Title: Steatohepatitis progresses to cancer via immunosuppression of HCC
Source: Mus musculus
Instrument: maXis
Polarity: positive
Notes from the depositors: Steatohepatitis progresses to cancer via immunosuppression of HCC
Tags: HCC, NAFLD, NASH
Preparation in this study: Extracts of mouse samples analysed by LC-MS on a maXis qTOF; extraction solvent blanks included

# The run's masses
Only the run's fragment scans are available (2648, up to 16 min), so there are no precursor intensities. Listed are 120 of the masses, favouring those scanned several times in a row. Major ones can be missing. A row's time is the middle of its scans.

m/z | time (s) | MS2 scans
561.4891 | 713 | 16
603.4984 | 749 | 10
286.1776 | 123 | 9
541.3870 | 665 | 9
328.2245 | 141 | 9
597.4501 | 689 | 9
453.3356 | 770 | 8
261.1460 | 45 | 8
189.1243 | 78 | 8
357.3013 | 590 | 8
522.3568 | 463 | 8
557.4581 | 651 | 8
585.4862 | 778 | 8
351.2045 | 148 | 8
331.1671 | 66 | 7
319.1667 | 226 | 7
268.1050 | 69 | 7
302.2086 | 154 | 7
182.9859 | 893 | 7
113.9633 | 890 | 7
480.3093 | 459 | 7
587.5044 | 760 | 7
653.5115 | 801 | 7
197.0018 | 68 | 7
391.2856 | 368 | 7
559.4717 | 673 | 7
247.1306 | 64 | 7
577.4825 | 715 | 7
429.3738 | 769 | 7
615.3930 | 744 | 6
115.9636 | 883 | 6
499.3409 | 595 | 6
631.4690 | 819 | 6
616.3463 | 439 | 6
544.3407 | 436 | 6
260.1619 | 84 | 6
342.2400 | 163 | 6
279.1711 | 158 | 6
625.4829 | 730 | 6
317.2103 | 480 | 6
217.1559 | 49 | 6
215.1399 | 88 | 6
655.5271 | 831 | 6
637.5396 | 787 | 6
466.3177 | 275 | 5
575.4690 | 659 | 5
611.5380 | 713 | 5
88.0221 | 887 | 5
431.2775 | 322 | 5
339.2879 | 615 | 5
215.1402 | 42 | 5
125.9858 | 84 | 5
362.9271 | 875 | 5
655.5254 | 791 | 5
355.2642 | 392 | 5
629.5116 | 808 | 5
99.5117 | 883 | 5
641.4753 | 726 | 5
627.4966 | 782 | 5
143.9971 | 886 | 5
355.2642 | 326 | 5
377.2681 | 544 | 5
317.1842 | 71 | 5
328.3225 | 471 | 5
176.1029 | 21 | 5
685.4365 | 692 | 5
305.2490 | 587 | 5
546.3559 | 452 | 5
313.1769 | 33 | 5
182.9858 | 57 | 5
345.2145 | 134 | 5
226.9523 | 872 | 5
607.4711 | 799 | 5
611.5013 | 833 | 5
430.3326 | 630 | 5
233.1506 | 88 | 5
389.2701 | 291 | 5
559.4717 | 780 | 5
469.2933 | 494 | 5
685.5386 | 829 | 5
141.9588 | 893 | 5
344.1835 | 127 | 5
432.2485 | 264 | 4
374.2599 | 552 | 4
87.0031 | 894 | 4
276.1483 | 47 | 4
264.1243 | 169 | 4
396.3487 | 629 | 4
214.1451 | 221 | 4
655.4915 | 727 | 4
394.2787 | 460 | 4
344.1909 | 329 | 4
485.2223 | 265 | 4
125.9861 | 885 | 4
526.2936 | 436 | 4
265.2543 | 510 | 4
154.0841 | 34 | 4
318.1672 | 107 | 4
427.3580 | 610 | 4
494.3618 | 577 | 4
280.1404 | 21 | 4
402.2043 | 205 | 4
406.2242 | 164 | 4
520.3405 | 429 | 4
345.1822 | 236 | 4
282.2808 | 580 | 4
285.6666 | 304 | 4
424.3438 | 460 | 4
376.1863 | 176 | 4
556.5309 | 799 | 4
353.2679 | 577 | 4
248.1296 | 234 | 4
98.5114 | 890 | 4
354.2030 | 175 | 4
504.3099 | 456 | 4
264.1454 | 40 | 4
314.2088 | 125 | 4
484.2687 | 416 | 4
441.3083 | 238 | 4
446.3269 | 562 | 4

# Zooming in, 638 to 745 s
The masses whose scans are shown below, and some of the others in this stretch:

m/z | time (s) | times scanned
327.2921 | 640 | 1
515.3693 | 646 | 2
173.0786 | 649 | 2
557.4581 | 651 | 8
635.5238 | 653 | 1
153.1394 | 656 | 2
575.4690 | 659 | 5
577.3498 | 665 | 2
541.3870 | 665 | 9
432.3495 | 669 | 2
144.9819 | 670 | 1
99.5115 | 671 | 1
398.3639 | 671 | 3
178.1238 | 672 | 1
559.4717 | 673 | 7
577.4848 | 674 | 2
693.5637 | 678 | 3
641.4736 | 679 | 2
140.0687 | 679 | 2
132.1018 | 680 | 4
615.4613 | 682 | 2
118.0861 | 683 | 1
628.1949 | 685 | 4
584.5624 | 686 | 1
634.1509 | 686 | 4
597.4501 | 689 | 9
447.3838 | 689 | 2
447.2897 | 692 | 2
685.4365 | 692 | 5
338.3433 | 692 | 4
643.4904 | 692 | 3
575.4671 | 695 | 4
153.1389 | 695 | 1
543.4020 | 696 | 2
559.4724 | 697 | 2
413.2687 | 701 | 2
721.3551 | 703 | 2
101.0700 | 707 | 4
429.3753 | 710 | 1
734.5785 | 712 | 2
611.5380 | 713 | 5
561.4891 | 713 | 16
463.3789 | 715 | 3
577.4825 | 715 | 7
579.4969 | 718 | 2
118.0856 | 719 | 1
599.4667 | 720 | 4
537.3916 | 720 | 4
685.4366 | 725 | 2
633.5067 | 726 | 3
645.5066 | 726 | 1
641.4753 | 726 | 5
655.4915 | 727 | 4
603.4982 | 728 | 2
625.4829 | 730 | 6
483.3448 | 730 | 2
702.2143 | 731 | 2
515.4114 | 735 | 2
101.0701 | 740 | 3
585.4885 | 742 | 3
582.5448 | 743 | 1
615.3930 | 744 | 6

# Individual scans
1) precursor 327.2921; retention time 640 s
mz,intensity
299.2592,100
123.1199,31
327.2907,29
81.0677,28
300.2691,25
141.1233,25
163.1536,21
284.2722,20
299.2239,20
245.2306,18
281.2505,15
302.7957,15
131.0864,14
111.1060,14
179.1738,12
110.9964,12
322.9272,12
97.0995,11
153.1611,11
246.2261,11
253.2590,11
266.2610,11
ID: Ion formula probably C20H39O3+. This scan alone may not settle the call. Some main peaks are unassigned, so the spectrum may be mixed.

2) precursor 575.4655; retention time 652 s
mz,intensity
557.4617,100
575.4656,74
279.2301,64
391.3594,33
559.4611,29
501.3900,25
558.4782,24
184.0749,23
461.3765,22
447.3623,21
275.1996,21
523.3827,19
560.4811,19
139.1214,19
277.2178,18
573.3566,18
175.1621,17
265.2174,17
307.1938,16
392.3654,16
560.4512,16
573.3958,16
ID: Ion formula probably C36H63O5+. This scan alone may not settle the call.

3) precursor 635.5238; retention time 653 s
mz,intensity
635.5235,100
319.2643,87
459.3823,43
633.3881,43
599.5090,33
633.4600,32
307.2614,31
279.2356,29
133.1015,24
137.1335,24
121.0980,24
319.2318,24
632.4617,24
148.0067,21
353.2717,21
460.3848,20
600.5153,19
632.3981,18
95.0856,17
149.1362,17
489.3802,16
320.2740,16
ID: Ion formula probably C39H71O6+. This scan alone may not settle the call.

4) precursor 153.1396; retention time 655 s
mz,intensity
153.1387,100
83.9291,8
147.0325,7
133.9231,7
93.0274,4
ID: Ion formula probably C9H17N2+. This scan alone may not settle the call.

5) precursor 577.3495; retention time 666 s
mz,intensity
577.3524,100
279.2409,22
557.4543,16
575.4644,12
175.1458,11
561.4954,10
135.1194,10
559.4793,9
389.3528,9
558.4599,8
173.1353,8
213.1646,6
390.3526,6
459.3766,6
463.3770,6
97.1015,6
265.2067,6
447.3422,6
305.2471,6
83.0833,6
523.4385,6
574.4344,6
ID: Ion formula probably C34H50NaO6+. This ion alone may not settle the call.

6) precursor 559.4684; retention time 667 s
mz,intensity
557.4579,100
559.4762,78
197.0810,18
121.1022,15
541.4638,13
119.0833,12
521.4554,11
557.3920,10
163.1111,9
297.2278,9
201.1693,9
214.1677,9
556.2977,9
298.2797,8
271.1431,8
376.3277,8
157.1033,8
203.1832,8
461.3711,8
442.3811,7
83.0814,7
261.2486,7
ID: Fragments with one fitting formula: 121.1022 C9H13+.

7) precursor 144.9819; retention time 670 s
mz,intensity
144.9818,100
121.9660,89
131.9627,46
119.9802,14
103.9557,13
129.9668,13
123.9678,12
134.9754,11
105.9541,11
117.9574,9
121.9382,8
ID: Reads as inorganic or metal-containing ion. (p = 0.80)

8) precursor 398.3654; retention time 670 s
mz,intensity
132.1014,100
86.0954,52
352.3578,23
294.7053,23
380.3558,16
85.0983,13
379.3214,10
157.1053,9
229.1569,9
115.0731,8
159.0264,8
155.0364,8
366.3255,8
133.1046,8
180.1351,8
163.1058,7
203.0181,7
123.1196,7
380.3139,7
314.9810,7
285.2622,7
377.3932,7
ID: Precursor loses H2O to 380.3558, CH2O2 to 352.3578.

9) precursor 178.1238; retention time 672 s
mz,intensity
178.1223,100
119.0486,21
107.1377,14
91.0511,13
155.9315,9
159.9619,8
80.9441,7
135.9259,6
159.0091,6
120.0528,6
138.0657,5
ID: Ion formula probably C11H16NO+.

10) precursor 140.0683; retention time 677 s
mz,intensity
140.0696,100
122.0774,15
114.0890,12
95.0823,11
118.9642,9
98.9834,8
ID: Ion formula probably C5H11NNaO2+. This ion alone may not settle the call.

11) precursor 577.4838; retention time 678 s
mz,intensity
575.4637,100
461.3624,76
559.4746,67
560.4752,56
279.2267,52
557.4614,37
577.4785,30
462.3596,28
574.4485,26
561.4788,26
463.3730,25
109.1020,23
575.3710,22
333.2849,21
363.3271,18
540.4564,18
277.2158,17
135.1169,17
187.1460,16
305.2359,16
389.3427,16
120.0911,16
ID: Ion formula probably C36H65O5+.

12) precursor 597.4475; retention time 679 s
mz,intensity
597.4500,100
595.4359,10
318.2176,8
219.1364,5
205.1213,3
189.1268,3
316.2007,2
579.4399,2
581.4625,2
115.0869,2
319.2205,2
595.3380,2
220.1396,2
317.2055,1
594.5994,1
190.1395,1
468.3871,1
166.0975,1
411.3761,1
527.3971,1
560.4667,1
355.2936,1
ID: Ion formula probably C36H62NaO5+. This ion alone may not settle the call.

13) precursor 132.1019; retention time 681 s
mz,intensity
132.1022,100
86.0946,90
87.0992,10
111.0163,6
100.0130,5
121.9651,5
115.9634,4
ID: Composition C6H14NO2+; not identified further. This scan alone may not settle the call.

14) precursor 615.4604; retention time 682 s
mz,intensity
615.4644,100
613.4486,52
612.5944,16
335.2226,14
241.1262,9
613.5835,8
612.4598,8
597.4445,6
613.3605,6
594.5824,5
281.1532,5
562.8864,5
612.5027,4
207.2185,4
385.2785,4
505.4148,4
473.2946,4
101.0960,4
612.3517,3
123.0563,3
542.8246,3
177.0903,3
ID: Ion formula probably C36H64NaO6+.

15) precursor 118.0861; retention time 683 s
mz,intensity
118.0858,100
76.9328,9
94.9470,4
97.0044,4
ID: Ion formula probably C5H12NO2+.

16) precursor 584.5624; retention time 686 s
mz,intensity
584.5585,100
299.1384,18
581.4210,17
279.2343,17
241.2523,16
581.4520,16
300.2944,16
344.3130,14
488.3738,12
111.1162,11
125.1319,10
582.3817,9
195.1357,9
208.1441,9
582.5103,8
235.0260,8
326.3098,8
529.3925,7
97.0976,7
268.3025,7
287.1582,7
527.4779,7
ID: Ion formula probably C36H74NO4+.

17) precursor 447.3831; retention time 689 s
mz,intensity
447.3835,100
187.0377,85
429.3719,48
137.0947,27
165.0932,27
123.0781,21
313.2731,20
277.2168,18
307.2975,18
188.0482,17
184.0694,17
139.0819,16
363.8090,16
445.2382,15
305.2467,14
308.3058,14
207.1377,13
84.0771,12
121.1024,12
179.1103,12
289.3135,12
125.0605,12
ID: C29H51O3+; most likely C29H50O3 as [M+H]+. No structure assigned.

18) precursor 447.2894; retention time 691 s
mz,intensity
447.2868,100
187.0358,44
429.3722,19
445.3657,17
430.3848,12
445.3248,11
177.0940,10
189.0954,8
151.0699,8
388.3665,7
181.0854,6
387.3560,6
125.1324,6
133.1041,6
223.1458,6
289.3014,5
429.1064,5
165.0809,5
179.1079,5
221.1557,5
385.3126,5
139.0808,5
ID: Fragments with one fitting formula: 125.1324 C9H17+.

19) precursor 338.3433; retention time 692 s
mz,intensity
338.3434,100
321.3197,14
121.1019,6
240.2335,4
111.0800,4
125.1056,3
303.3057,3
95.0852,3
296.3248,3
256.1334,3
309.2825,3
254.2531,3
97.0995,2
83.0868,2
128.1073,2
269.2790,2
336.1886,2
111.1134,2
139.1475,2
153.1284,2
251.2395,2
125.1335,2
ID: Composition C22H44NO+; not identified further.

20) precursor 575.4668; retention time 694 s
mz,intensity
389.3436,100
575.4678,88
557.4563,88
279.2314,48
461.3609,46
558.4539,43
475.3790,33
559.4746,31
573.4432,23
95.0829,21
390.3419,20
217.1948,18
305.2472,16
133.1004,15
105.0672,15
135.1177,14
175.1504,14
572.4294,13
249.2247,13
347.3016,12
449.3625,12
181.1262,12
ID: Ion formula probably C36H63O5+. This scan alone may not settle the call. (p = 0.83).
Assigned peaks:
133.1004 C10H13+
135.1177 C10H15+
217.1948 C16H25+
279.2314 C18H31O2+
305.2472 C20H33O2+
389.3436 C26H45O2+ loss of C10H18O3
449.3625 C28H49O4+ loss of C8H14O
461.3609 C29H49O4+ loss of C7H14O
475.3790 C30H51O4+ loss of C6H12O
557.4563 C36H61O4+ loss of H2O
575.4678 precursor

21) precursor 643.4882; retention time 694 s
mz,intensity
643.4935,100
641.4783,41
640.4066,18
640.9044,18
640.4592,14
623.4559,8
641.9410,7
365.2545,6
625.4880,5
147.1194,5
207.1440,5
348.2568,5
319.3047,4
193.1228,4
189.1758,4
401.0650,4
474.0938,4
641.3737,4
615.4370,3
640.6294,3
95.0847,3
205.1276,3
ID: Ion formula probably C38H68NaO6+. This scan alone may not settle the call.

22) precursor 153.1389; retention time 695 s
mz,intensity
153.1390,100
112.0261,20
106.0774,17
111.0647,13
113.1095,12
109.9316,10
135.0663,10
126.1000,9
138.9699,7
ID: Ion formula probably C9H17N2+.

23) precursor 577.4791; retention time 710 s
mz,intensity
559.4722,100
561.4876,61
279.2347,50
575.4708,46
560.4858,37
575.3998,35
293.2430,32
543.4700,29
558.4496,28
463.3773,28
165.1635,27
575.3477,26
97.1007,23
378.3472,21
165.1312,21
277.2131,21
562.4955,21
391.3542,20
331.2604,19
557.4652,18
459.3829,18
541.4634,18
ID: Fragments with one fitting formula: 165.1635 C12H21+, 97.1007 C7H13+.

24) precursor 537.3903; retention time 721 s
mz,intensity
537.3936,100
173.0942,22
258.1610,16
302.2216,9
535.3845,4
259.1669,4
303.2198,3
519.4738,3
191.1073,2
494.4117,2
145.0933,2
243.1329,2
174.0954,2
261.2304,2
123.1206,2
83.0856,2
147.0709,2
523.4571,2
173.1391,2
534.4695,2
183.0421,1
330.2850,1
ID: Fragments with one fitting formula: 173.1391 C7H17N4O+, 83.0856 C6H11+.

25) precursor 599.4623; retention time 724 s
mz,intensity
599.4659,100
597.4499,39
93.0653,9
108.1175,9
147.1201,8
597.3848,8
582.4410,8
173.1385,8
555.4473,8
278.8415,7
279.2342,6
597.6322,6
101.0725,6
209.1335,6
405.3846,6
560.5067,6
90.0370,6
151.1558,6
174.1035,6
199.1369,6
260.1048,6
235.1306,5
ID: Ion formula probably C36H64NaO5+. This ion alone may not settle the call.

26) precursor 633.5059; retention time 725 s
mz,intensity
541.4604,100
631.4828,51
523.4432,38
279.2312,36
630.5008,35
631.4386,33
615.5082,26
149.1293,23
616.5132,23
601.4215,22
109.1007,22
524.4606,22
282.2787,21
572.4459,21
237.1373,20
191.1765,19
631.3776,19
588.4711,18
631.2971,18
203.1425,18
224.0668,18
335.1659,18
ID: Ion formula probably C34H69N2O8+. This scan alone may not settle the call.

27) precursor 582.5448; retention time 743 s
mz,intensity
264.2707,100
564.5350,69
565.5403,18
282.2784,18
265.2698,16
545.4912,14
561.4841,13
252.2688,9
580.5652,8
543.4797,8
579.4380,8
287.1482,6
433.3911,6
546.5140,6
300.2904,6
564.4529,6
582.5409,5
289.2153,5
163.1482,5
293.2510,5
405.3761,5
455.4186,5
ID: Probably Cer 36:1;O3, C36H71NO4, as [M+H]+. (p = 0.75).
Assigned peaks:
163.1482 C12H19+
252.2688 C17H34N+
264.2707 C18H34N+
282.2784 C18H36NO+
289.2153 C19H29O2+
300.2904 C18H38NO2+
564.5350 C36H70NO3+ loss of H2O
582.5409 precursor

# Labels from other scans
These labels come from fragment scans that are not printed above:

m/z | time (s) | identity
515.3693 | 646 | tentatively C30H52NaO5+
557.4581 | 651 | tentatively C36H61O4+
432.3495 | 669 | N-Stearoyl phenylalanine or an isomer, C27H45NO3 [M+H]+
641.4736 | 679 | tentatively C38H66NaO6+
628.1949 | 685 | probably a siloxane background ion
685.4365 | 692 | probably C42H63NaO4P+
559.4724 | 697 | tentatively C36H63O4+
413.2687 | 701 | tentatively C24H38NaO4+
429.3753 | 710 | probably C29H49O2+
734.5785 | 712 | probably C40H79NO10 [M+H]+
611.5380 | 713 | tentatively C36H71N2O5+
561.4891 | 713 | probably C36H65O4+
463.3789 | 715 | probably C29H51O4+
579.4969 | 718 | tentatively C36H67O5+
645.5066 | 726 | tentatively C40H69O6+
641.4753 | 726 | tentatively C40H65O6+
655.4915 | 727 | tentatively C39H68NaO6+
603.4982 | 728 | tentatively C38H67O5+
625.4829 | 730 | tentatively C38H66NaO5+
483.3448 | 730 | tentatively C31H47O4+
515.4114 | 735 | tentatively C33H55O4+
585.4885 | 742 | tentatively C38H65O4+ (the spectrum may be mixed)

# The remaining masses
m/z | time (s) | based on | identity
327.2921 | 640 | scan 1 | tentatively C20H39O3+ (the spectrum may be mixed)
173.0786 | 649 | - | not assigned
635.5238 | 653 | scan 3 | tentatively C39H71O6+
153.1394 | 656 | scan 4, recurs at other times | tentatively C9H17N2+ (perhaps background, or a peak's tail)
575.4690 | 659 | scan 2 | tentatively C36H63O5+
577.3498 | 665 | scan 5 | tentatively C34H50NaO6+
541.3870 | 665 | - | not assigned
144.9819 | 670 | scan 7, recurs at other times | probably an inorganic or metal-containing ion (perhaps background, or a peak's tail)
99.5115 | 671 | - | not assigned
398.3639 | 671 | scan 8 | not assigned
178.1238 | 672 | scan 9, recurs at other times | tentatively C11H16NO+ (perhaps background, or a peak's tail)
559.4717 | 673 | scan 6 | not assigned
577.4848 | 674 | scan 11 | tentatively C36H65O5+
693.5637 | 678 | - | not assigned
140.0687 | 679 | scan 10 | tentatively C5H11NNaO2+
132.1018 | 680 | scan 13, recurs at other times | probably C6H14NO2+ (perhaps background, or a peak's tail)
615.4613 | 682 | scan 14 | tentatively C36H64NaO6+
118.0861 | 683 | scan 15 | tentatively C5H12NO2+
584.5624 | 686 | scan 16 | tentatively C36H74NO4+
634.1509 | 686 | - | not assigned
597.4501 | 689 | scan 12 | tentatively C36H62NaO5+
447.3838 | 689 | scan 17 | probably C29H50O3 [M+H]+
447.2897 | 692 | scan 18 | not assigned
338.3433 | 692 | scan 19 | probably C22H44NO+
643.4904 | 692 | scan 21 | tentatively C38H68NaO6+
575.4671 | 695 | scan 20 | tentatively C36H63O5+
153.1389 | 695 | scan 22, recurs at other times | tentatively C9H17N2+ (perhaps background, or a peak's tail)
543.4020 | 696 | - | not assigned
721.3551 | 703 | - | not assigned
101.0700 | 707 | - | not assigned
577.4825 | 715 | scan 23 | not assigned
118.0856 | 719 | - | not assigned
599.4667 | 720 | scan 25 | tentatively C36H64NaO5+
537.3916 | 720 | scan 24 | not assigned
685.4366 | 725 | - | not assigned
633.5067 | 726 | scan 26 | tentatively C34H69N2O8+
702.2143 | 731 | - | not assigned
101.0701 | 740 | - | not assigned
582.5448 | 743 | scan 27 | likely Cer 36:1;O3, C36H71NO4 [M+H]+
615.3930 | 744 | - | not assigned